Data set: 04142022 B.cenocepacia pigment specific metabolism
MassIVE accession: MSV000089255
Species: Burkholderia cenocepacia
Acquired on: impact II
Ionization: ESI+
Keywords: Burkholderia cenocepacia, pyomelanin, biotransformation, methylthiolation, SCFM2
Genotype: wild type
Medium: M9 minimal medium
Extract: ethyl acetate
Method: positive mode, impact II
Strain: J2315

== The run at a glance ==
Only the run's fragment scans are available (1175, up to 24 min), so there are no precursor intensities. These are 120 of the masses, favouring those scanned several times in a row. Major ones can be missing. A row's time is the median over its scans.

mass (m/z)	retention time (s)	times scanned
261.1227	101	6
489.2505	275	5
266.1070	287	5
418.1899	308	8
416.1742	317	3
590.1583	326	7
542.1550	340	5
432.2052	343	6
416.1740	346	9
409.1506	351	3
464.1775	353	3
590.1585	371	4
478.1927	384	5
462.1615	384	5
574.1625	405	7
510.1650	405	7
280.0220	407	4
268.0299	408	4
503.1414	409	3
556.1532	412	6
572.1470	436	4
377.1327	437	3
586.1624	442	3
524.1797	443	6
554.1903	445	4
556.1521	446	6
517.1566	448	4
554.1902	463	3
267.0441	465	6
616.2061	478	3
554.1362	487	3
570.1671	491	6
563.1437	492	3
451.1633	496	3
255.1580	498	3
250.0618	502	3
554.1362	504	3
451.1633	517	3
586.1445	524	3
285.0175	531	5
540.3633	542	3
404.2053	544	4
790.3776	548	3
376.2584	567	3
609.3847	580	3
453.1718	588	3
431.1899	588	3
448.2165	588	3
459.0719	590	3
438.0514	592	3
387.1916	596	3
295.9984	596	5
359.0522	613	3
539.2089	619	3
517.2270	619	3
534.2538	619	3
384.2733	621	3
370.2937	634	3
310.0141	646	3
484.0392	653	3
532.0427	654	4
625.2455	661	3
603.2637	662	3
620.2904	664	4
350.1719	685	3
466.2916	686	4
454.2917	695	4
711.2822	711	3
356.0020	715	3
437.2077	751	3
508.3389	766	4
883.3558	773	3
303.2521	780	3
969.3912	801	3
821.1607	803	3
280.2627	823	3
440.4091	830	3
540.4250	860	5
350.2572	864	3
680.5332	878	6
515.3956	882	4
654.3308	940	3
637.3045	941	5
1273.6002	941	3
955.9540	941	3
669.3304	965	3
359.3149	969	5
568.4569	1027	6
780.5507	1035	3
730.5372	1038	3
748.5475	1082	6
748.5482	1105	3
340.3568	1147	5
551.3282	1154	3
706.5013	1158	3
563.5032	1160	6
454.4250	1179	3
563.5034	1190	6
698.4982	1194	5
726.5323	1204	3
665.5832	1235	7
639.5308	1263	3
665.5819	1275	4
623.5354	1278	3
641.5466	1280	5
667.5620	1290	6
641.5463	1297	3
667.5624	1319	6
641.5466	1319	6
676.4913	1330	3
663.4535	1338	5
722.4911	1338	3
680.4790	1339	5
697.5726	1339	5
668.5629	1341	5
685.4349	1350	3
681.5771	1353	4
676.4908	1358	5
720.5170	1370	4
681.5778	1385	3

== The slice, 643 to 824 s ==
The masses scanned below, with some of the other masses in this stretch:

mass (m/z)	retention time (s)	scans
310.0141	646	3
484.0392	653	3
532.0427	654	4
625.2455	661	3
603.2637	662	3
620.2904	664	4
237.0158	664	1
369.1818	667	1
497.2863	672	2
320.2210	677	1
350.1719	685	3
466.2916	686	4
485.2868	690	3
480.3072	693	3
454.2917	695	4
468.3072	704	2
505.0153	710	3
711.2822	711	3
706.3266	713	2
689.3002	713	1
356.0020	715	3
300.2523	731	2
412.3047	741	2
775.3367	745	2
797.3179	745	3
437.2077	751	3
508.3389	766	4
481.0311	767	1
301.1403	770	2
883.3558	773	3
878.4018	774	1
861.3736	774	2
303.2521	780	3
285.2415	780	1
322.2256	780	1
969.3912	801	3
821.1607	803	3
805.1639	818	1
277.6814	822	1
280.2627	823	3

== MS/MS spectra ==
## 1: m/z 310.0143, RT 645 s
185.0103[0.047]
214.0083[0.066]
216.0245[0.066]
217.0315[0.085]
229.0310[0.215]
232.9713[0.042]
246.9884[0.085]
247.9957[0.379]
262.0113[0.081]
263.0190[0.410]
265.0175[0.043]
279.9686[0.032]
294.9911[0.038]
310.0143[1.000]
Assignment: Likely iron adduct ion: FeC12H14O6+.

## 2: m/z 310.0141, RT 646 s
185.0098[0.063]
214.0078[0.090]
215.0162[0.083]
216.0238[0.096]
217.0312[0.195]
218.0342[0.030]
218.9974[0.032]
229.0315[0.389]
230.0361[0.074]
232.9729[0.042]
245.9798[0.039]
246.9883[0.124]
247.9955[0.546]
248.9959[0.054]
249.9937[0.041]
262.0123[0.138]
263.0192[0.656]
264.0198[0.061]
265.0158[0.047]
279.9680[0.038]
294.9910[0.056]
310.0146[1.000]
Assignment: Likely iron adduct ion: FeC12H14O6+.

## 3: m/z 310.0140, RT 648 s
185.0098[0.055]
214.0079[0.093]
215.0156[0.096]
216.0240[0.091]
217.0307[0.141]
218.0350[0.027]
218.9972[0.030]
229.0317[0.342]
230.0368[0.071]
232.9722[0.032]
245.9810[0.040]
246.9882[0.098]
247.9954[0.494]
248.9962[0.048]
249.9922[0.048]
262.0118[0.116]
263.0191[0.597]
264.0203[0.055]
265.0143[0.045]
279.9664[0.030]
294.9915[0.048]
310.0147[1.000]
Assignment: Likely iron adduct ion: FeC12H14O6+.

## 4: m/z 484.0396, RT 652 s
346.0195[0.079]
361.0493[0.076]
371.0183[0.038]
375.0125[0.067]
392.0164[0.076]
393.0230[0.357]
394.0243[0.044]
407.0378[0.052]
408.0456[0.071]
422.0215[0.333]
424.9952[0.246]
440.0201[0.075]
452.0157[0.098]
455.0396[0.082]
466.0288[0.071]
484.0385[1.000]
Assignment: Likely iron adduct ion: FeC17H20N2O11+.

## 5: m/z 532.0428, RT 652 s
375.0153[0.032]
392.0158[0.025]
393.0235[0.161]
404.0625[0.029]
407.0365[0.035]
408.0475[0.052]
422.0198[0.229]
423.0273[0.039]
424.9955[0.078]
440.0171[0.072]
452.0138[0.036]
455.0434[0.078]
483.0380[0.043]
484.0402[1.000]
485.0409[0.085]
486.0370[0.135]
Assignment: Losses from the precursor: CH2O2 to 486.0370, CH4S to 484.0402.

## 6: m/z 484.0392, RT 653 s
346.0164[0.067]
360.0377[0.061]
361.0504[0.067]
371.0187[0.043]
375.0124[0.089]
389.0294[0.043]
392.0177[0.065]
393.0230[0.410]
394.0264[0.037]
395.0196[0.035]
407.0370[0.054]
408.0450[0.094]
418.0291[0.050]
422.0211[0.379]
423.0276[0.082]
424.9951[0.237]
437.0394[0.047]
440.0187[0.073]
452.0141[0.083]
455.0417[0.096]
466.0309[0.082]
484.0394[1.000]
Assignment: Likely iron adduct ion: FeC17H20N2O11+.

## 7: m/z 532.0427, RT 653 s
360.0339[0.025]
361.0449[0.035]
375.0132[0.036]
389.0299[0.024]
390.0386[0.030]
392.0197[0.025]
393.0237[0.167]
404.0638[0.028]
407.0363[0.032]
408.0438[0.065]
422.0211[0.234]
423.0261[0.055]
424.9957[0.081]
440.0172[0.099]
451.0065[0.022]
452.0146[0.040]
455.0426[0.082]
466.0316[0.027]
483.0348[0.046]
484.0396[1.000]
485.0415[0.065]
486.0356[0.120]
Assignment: Losses from the precursor: CH2O2 to 486.0356, CH4S to 484.0396.

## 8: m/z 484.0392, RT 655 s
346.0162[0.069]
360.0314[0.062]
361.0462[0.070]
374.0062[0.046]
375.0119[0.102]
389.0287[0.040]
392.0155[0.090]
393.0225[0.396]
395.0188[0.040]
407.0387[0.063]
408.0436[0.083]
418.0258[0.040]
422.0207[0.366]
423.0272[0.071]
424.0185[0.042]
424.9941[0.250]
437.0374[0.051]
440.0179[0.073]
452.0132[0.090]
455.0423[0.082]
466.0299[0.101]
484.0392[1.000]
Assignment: Likely iron adduct ion: FeC17H20N2O11+.

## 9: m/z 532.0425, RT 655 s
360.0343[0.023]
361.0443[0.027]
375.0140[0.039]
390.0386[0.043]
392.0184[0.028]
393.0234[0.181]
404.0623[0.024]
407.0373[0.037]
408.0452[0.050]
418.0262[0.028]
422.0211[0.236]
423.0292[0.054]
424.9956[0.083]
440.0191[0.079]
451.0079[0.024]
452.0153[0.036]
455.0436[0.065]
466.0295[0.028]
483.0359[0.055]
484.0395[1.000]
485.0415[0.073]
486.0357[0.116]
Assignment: Losses from the precursor: CH2O2 to 486.0357, CH4S to 484.0395.

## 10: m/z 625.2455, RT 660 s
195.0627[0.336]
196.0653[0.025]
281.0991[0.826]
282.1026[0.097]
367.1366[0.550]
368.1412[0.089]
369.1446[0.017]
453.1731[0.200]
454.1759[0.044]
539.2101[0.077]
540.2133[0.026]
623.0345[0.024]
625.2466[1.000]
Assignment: Tentatively CC1CC(=O)OC(C)CC(=O)OC(C)CC(=O)OC(C)CC(=O)OC(C)CC(=O)OC(C)CC(=O)OC(C)CC(=O)O1 (C28H42O14, [M+Na]+). Class: Carboxylic acids and derivatives.
Chance of each structure for C28H42O14 [M+Na]+: CC1CC(=O)OC(C)CC(=O)OC(C)CC(=O)OC(C)CC(=O)OC(C)CC(=O)OC(C)CC(=O)OC(C)CC(=O)O1 0.59 | CCC1OC(=O)C(CC)OC(=O)C(CC)OC(=O)C(CC)OC(=O)C(CC)OC(=O)C(CC)OC(=O)C(CC)OC1=O 0.06 | not listed 0.35
Fragment ions: 625.2466 precursor | 195.0627 C8H12NaO4+

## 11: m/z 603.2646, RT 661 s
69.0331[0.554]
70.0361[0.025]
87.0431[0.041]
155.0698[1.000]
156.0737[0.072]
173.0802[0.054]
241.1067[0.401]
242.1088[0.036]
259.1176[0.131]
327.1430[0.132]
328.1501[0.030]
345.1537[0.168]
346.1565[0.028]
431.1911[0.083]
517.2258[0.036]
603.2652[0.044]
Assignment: Comes out with scan 10, and the two masses fit one molecule, C28H42O14, as [M+Na]+ there and [M+H]+ here. So this ion is probably C28H43O14+.
Chance of each structure: CC1CC(=O)OC(C)CC(=O)OC(C)CC(=O)OC(C)CC(=O)OC(C)CC(=O)OC(C)CC(=O)OC(C)CC(=O)O1 as [M+H]+ 0.49 | CC(O)CC(=O)OC(C)CC(=O)OC(C)CC(=O)OC(C)CC(=O)OC(C)CC(=O)OC(C)CC(=O)OC(C)CC(=O)O as [M+H-H2O]+ 0.12 | not listed 0.39
Fragment ions: 603.2652 precursor | 431.1911 C20H31O10+ | 345.1537 C16H25O8+ | 327.1430 C16H23O7+ | 259.1176 C12H19O6+ | 241.1067 C12H17O5+ | 173.0802 C8H13O4+ | 155.0698 C8H11O3+ | 87.0431 C4H7O2+ | 69.0331 C4H5O+

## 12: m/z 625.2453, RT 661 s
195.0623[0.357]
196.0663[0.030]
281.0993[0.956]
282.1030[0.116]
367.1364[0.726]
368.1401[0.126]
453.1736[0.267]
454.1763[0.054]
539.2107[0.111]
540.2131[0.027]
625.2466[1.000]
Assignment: Tentatively CC1CC(=O)OC(C)CC(=O)OC(C)CC(=O)OC(C)CC(=O)OC(C)CC(=O)OC(C)CC(=O)OC(C)CC(=O)O1 (C28H42O14, [M+Na]+). Class: Carboxylic acids and derivatives.
Chance of each structure for C28H42O14 [M+Na]+: CC1CC(=O)OC(C)CC(=O)OC(C)CC(=O)OC(C)CC(=O)OC(C)CC(=O)OC(C)CC(=O)OC(C)CC(=O)O1 0.59 | CCC1OC(=O)C(CC)OC(=O)C(CC)OC(=O)C(CC)OC(=O)C(CC)OC(=O)C(CC)OC(=O)C(CC)OC1=O 0.06 | not listed 0.35
Fragment ions: 625.2466 precursor | 195.0623 C8H12NaO4+

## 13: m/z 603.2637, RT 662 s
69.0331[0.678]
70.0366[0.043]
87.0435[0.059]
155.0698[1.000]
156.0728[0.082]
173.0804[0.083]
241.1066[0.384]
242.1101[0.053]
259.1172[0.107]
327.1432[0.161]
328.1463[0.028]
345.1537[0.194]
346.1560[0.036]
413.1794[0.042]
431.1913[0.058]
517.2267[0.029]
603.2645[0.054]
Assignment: Comes out with scan 10, and together they fit one molecule, C28H42O14, as [M+Na]+ there and [M+H]+ here. That would make the ion C28H43O14+.
Chance of each structure: CC1CC(=O)OC(C)CC(=O)OC(C)CC(=O)OC(C)CC(=O)OC(C)CC(=O)OC(C)CC(=O)OC(C)CC(=O)O1 as [M+H]+ 0.49 | CC(O)CC(=O)OC(C)CC(=O)OC(C)CC(=O)OC(C)CC(=O)OC(C)CC(=O)OC(C)CC(=O)OC(C)CC(=O)O as [M+H-H2O]+ 0.12 | not listed 0.39
Fragment ions: 603.2645 precursor | 431.1913 C20H31O10+ | 413.1794 C20H29O9+ | 345.1537 C16H25O8+ | 327.1432 C16H23O7+ | 259.1172 C12H19O6+ | 241.1066 C12H17O5+ | 173.0804 C8H13O4+ | 155.0698 C8H11O3+ | 87.0435 C4H7O2+ | 69.0331 C4H5O+

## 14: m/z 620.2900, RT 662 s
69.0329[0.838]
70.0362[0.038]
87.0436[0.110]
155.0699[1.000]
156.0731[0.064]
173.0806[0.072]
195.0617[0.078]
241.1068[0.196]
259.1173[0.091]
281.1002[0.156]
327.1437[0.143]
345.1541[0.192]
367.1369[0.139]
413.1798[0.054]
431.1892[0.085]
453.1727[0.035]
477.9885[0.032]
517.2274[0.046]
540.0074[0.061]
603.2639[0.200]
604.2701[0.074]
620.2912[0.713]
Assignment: Comes out with scan 10, and together they fit one molecule, C28H42O14, as [M+Na]+ there and [M+NH4]+ here. Tentatively CC1CC(=O)OC(C)CC(=O)OC(C)CC(=O)OC(C)CC(=O)OC(C)CC(=O)OC(C)CC(=O)OC(C)CC(=O)O1 (C28H42O14, [M+NH4]+).
Chance of each structure for C28H42O14 [M+NH4]+: CC1CC(=O)OC(C)CC(=O)OC(C)CC(=O)OC(C)CC(=O)OC(C)CC(=O)OC(C)CC(=O)OC(C)CC(=O)O1 0.64 | not listed 0.36
Fragment ions: 620.2912 precursor | 603.2639 C28H43O14+ | 517.2274 C24H37O12+ | 431.1892 C20H31O10+ | 413.1798 C20H29O9+ | 367.1369 C18H23O8+ | 345.1541 C16H25O8+ | 327.1437 C16H23O7+ | 281.1002 C14H17O6+ | 259.1173 C12H19O6+ | 241.1068 C12H17O5+ | 173.0806 C8H13O4+ | 155.0699 C8H11O3+ | 87.0436 C4H7O2+ | 69.0329 C4H5O+

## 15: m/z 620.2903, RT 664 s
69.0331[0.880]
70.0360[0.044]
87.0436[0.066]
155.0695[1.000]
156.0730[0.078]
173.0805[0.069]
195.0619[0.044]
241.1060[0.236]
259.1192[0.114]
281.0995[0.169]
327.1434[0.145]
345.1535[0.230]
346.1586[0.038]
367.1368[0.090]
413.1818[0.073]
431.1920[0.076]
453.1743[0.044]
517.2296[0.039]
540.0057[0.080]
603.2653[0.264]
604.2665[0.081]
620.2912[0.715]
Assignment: Appears at about the same time as scan 10, and the two masses fit one molecule, C28H42O14, as [M+Na]+ there and [M+NH4]+ here. Tentatively CC1CC(=O)OC(C)CC(=O)OC(C)CC(=O)OC(C)CC(=O)OC(C)CC(=O)OC(C)CC(=O)OC(C)CC(=O)O1 (C28H42O14, [M+NH4]+).
Chance of each structure for C28H42O14 [M+NH4]+: CC1CC(=O)OC(C)CC(=O)OC(C)CC(=O)OC(C)CC(=O)OC(C)CC(=O)OC(C)CC(=O)OC(C)CC(=O)O1 0.64 | not listed 0.36
Fragment ions: 620.2912 precursor | 603.2653 C28H43O14+ | 431.1920 C20H31O10+ | 367.1368 C18H23O8+ | 345.1535 C16H25O8+ | 327.1434 C16H23O7+ | 281.0995 C14H17O6+ | 259.1192 C15H17NO3+• | 241.1060 C12H17O5+ | 173.0805 C8H13O4+ | 155.0695 C8H11O3+ | 87.0436 C4H7O2+ | 69.0331 C4H5O+

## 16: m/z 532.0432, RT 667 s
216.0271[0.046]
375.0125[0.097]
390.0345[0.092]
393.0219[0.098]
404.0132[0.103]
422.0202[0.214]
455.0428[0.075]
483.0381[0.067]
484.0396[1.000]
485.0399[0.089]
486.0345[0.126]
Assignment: Losses from the precursor: CH2O2 to 486.0345, CH4S to 484.0396.

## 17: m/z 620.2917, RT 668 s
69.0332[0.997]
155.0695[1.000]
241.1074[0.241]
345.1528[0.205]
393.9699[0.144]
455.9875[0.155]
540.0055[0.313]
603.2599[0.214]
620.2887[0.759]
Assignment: Comes out with scan 10, and together they fit one molecule, C28H42O14, as [M+Na]+ there and [M+NH4]+ here. Tentatively CC1CC(=O)OC(C)CC(=O)OC(C)CC(=O)OC(C)CC(=O)OC(C)CC(=O)OC(C)CC(=O)OC(C)CC(=O)O1 (C28H42O14, [M+NH4]+).
Chance of each structure for C28H42O14 [M+NH4]+: CC1CC(=O)OC(C)CC(=O)OC(C)CC(=O)OC(C)CC(=O)OC(C)CC(=O)OC(C)CC(=O)OC(C)CC(=O)O1 0.62 | not listed 0.38
Fragment ions: 620.2887 precursor | 603.2599 C28H43O14+ | 345.1528 C16H25O8+ | 241.1074 C12H17O5+ | 155.0695 C8H11O3+ | 69.0332 C4H5O+

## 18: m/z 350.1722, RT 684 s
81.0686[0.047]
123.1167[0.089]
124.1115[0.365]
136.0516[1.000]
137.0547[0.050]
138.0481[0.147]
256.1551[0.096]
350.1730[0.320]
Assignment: Fragments with one fitting formula: 124.1115 C8H14N+, 123.1167 C9H15+.

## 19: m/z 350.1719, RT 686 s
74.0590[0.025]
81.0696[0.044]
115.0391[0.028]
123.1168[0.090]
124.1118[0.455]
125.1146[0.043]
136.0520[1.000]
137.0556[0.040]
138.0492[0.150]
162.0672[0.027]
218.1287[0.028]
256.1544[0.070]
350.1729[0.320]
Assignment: Fragments with one fitting formula: 124.1118 C8H14N+, 123.1168 C9H15+.

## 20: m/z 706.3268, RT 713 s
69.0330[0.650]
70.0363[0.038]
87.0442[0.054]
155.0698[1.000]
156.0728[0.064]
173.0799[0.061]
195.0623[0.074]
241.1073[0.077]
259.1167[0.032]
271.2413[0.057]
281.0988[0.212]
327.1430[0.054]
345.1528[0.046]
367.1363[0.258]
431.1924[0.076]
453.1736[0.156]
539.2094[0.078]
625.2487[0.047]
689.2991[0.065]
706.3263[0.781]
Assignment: Best ion formula, uncertain: C32H52NO16+. This ion alone may not settle the call.
Fragment ions: 706.3263 precursor | 689.2991 C32H49O16+ | 625.2487 C30H41O14+ | 453.1736 C22H29O10+ | 367.1363 C18H23O8+ | 345.1528 C16H25O8+ | 327.1430 C16H23O7+ | 271.2413 C20H31+ | 241.1073 C12H17O5+ | 173.0799 C8H13O4+ | 155.0698 C8H11O3+ | 87.0442 C4H7O2+ | 69.0330 C4H5O+

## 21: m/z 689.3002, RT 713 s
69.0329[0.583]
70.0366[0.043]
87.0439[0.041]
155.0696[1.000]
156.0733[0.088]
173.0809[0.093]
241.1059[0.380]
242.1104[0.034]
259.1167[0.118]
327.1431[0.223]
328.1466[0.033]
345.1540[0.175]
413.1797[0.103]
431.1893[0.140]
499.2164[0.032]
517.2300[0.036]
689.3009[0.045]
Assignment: Tentatively CC1CC(=O)OC(C)CC(=O)OC(C)CC(=O)OC(C)CC(=O)OC(C)CC(=O)OC(C)CC(=O)OC(C)CC(=O)OC(C)CC(=O)O1 (C32H48O16, [M+H]+).
Chance of each structure for C32H48O16 [M+H]+: CC1CC(=O)OC(C)CC(=O)OC(C)CC(=O)OC(C)CC(=O)OC(C)CC(=O)OC(C)CC(=O)OC(C)CC(=O)OC(C)CC(=O)O1 0.64 | not listed 0.36
Fragment ions: 689.3009 precursor | 431.1893 C20H31O10+ | 413.1797 C20H29O9+ | 345.1540 C16H25O8+ | 327.1431 C16H23O7+ | 259.1167 C12H19O6+ | 241.1059 C12H17O5+ | 173.0809 C8H13O4+ | 155.0696 C8H11O3+ | 87.0439 C4H7O2+ | 69.0329 C4H5O+

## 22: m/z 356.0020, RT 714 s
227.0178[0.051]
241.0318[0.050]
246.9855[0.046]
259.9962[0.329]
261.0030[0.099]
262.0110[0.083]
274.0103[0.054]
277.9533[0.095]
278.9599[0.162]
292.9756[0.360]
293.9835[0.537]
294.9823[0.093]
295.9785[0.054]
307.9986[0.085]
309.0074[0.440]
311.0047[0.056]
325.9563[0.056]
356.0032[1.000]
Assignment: Losses from the precursor: CH4S to 307.9986, C6H6 to 277.9533.

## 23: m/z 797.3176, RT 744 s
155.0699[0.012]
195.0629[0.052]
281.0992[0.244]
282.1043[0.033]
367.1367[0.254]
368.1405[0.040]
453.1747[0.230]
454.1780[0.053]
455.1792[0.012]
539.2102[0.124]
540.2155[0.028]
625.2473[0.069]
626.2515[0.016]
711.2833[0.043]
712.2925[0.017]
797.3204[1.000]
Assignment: C36H54NaO18+; most likely C36H54O18 as [M+Na]+. No structure assigned. Class: Carboxylic acids and derivatives.
Chance of each structure for C36H54O18 [M+Na]+: CC1CC(=O)OC(C)CC(=O)OC(C)CC(=O)OC(C)CC(=O)OC(C)CC(=O)OC(C)CC(=O)OC(C)CC(=O)OC(C)CC(=O)OC(C)CC(=O)O1 (in silico) 0.18 | not listed 0.82
Fragment ions: 797.3204 precursor | 453.1747 C22H29O10+ | 195.0629 C8H12NaO4+ | 155.0699 C8H11O3+

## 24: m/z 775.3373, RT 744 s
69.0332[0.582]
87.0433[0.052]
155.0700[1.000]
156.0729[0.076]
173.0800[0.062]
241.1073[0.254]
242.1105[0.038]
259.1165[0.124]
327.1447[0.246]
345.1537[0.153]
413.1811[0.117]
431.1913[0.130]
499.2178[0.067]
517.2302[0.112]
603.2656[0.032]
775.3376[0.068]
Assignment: Comes out with scan 23, and together they fit one molecule, C36H54O18, as [M+Na]+ there and [M+H]+ here. That would make the ion C36H55O18+.
Fragment ions: 775.3376 precursor | 499.2178 C24H35O11+ | 431.1913 C20H31O10+ | 413.1811 C20H29O9+ | 345.1537 C16H25O8+ | 327.1447 C16H23O7+ | 259.1165 C12H19O6+ | 241.1073 C12H17O5+ | 173.0800 C8H13O4+ | 155.0700 C8H11O3+ | 87.0433 C4H7O2+ | 69.0332 C4H5O+

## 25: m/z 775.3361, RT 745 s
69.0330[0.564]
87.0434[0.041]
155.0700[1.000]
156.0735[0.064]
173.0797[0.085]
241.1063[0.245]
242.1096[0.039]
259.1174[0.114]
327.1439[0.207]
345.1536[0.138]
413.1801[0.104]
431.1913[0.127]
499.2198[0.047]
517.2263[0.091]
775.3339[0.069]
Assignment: Elutes with scan 23, and together they fit one molecule, C36H54O18, as [M+Na]+ there and [M+H]+ here. The ion is then C36H55O18+.
Fragment ions: 775.3339 precursor | 517.2263 C24H37O12+ | 431.1913 C20H31O10+ | 413.1801 C20H29O9+ | 345.1536 C16H25O8+ | 327.1439 C16H23O7+ | 259.1174 C12H19O6+ | 241.1063 C12H17O5+ | 173.0797 C8H13O4+ | 155.0700 C8H11O3+ | 87.0434 C4H7O2+ | 69.0330 C4H5O+

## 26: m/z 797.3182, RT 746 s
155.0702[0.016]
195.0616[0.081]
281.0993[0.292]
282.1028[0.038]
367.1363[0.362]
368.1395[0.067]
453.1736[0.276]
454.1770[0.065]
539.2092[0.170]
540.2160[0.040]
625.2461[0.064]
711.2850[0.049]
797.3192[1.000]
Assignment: C36H54NaO18+; most likely C36H54O18 as [M+Na]+. No structure assigned. Class: Carboxylic acids and derivatives.
Chance of each structure for C36H54O18 [M+Na]+: CC1CC(=O)OC(C)CC(=O)OC(C)CC(=O)OC(C)CC(=O)OC(C)CC(=O)OC(C)CC(=O)OC(C)CC(=O)OC(C)CC(=O)OC(C)CC(=O)O1 (in silico) 0.18 | not listed 0.82
Fragment ions: 797.3192 precursor | 195.0616 C8H12NaO4+ | 155.0702 C8H11O3+

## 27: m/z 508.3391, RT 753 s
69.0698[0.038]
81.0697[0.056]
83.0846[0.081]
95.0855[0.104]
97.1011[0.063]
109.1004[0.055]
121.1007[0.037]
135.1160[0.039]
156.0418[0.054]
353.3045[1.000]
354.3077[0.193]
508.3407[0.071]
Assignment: Best ion formula, uncertain: C25H51NO7P+. Class: Glycerophospholipids.
Fragment ions: 508.3407 precursor | 353.3045 C22H41O3+ | 156.0418 C3H11NO4P+ | 109.1004 C8H13+ | 97.1011 C7H13+ | 95.0855 C7H11+ | 83.0846 C6H11+ | 81.0697 C6H9+

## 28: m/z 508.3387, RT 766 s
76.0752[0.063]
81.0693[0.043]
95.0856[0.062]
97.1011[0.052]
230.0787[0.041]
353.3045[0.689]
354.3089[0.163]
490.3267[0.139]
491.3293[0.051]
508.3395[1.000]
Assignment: C25H51NO7P+; most likely C25H50NO7P as [M+H]+. No structure assigned. Class: Glycerophospholipids.
Chance of each structure for C25H50NO7P [M+H]+: CCCCCCCCCC=CCCCCCCCC(=O)OCC(O)COP(=O)(O)OCCNC (in silico) 0.15 | CCCCCCC1CC1CCCCCCCCCC(=O)OCC(O)COP(=O)(O)OCCNC (in silico) 0.04 | not listed 0.81
Fragment ions: 508.3395 precursor | 490.3267 C25H49NO6P+ | 353.3045 C22H41O3+ | 230.0787 C6H17NO6P+ | 97.1011 C7H13+ | 95.0856 C7H11+ | 81.0693 C6H9+ | 76.0752 C3H10NO+

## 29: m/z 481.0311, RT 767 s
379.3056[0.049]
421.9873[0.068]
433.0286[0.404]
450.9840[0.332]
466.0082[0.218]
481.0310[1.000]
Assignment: Losses from the precursor: CH4S to 433.0286. Ranked ion formulas (unconfirmed): C13H21O15S2+ 0.11.

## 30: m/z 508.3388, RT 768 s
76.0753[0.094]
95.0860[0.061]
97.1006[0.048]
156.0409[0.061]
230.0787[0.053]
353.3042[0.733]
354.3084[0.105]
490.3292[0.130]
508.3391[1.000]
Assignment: C25H51NO7P+; most likely C25H50NO7P as [M+H]+. No structure assigned. Class: Glycerophospholipids.
Chance of each structure for C25H50NO7P [M+H]+: CCCCCCCCCC=CCCCCCCCC(=O)OCC(O)COP(=O)(O)OCCNC (in silico) 0.15 | CCCCCCC1CC1CCCCCCCCCC(=O)OCC(O)COP(=O)(O)OCCNC (in silico) 0.04 | not listed 0.81
Fragment ions: 508.3391 precursor | 490.3292 C25H49NO6P+ | 353.3042 C22H41O3+ | 230.0787 C6H17NO6P+ | 156.0409 C3H11NO4P+ | 97.1006 C7H13+ | 95.0860 C7H11+ | 76.0753 C3H10NO+

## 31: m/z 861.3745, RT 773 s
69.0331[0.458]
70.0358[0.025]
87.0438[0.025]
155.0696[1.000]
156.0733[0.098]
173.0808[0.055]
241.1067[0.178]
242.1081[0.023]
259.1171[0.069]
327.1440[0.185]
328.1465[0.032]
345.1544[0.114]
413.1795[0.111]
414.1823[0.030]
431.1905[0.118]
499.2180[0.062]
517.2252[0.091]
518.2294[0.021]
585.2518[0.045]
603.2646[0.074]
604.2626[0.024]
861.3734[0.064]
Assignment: Best ion formula, uncertain: C40H61O20+.
Chance of each structure: CC(O)CC(=O)OC(C)CC(=O)OC(C)CC(=O)OC(C)CC(=O)OC(C)CC(=O)OC(C)CC(=O)OC(C)CC(=O)OC(C)CC(=O)OC(C)CC(=O)OC(C)CC(=O)O as [M+H-H2O]+ 0.10 | CC1CC(=O)OC(C)CC(=O)OC(C)CC(=O)OC(C)CC(=O)OC(C)CC(=O)OC(C)CC(=O)OC(C)CC(=O)OC(C)CC(=O)OC(C)CC(=O)OC(C)CC(=O)O1 as [M+H]+ (in silico) 0.09 | not listed 0.81
Fragment ions: 861.3734 precursor | 603.2646 C28H43O14+ | 585.2518 C28H41O13+ | 517.2252 C24H37O12+ | 499.2180 C24H35O11+ | 431.1905 C20H31O10+ | 413.1795 C20H29O9+ | 345.1544 C16H25O8+ | 327.1440 C16H23O7+ | 259.1171 C12H19O6+ | 241.1067 C12H17O5+ | 173.0808 C8H13O4+ | 155.0696 C8H11O3+ | 69.0331 C4H5O+

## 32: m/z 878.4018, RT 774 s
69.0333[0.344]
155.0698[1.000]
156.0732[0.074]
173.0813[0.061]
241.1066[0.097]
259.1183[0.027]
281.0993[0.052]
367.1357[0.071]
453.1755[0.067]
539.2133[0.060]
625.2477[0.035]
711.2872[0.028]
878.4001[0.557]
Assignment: C40H64NO20+; most likely C40H60O20 as [M+NH4]+. No structure assigned.
Chance of each structure for C40H60O20 [M+NH4]+: CC1CC(=O)OC(C)CC(=O)OC(C)CC(=O)OC(C)CC(=O)OC(C)CC(=O)OC(C)CC(=O)OC(C)CC(=O)OC(C)CC(=O)OC(C)CC(=O)OC(C)CC(=O)O1 (in silico) 0.20 | not listed 0.80
Fragment ions: 878.4001 precursor | 453.1755 C22H29O10+ | 367.1357 C18H23O8+ | 281.0993 C14H17O6+ | 241.1066 C12H17O5+ | 155.0698 C8H11O3+ | 69.0333 C4H5O+

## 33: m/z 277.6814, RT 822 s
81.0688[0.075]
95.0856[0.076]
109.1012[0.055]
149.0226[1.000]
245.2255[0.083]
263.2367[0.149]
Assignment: Not annotated.

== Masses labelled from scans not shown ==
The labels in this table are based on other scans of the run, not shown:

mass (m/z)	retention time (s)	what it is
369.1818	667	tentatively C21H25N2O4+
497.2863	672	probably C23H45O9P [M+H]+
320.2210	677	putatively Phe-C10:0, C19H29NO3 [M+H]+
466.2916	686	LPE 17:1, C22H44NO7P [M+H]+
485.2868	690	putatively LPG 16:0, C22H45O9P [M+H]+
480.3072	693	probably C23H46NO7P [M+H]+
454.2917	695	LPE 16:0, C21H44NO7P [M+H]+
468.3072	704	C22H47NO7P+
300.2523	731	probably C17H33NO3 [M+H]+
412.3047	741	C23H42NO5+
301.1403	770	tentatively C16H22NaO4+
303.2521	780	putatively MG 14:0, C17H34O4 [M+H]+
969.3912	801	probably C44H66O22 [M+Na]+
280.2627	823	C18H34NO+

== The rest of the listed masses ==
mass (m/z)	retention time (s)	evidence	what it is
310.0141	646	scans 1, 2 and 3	probably an iron adduct ion
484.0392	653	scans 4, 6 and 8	probably an iron adduct ion
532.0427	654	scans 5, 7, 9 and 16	no label
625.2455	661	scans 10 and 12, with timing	probably [M+Na]+ of the molecule that gives 620.2904 (C28H42O14), usually a lab contaminant
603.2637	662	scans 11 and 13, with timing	probably [M+H]+ of the molecule that gives 620.2904 (C28H42O14), usually a lab contaminant
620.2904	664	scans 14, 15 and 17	tentatively CC1CC(=O)OC(C)CC(=O)OC(C)CC(=O)OC(C)CC(=O)OC(C)CC(=O)OC(C)CC(=O)OC(C)CC(=O)O1, C28H42O14 [M+NH4]+, usually a lab contaminant
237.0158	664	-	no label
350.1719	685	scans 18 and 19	no label
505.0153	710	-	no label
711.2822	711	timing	probably [M+Na]+ of the molecule that gives 689.3002 (C32H48O16), usually a lab contaminant
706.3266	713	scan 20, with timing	probably [M+NH4]+ of the molecule that gives 689.3002 (C32H48O16), usually a lab contaminant
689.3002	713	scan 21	tentatively CC1CC(=O)OC(C)CC(=O)OC(C)CC(=O)OC(C)CC(=O)OC(C)CC(=O)OC(C)CC(=O)OC(C)CC(=O)OC(C)CC(=O)O1, C32H48O16 [M+H]+, usually a lab contaminant
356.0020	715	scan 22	no label
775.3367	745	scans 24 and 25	probably C36H54O18 [M+H]+
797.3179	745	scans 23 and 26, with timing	probably [M+Na]+ of the molecule that gives 775.3367 (C36H54O18)
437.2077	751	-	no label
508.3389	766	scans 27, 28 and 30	probably C25H50NO7P [M+H]+
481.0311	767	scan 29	no label
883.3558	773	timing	probably [M+Na]+ of the molecule that gives 878.4018 (C40H60O20)
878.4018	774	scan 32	probably C40H60O20 [M+NH4]+
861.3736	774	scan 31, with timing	probably [M+H]+ of the molecule that gives 878.4018 (C40H60O20)
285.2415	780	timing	probably [M+H-H2O]+ of the molecule that gives 303.2521 (putatively MG 14:0)
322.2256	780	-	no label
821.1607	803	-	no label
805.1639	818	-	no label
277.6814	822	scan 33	no label

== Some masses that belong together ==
- At 664 s, 3 masses probably come from one molecule, tentatively CC1CC(=O)OC(C)CC(=O)OC(C)CC(=O)OC(C)CC(=O)OC(C)CC(=O)OC(C)CC(=O)OC(C)CC(=O)O1 (C28H42O14), usually a lab contaminant: 620.2904 [M+NH4]+, 603.2637 [M+H]+ and 625.2455 [M+Na]+.
- At 713 s, 3 masses probably come from one molecule, tentatively CC1CC(=O)OC(C)CC(=O)OC(C)CC(=O)OC(C)CC(=O)OC(C)CC(=O)OC(C)CC(=O)OC(C)CC(=O)OC(C)CC(=O)O1 (C32H48O16), usually a lab contaminant: 689.3002 [M+H]+, 711.2822 [M+Na]+ and 706.3266 [M+NH4]+.
- At 745 s, 2 masses probably come from one molecule, C36H54O18: 775.3367 [M+H]+ and 797.3179 [M+Na]+.
- At 774 s, 3 masses probably come from one molecule, C40H60O20: 878.4018 [M+NH4]+, 861.3736 [M+H]+ and 883.3558 [M+Na]+.
- At 780 s, 2 masses probably come from one molecule, putatively MG 14:0 (C17H34O4): 303.2521 [M+H]+ and 285.2415 [M+H-H2O]+.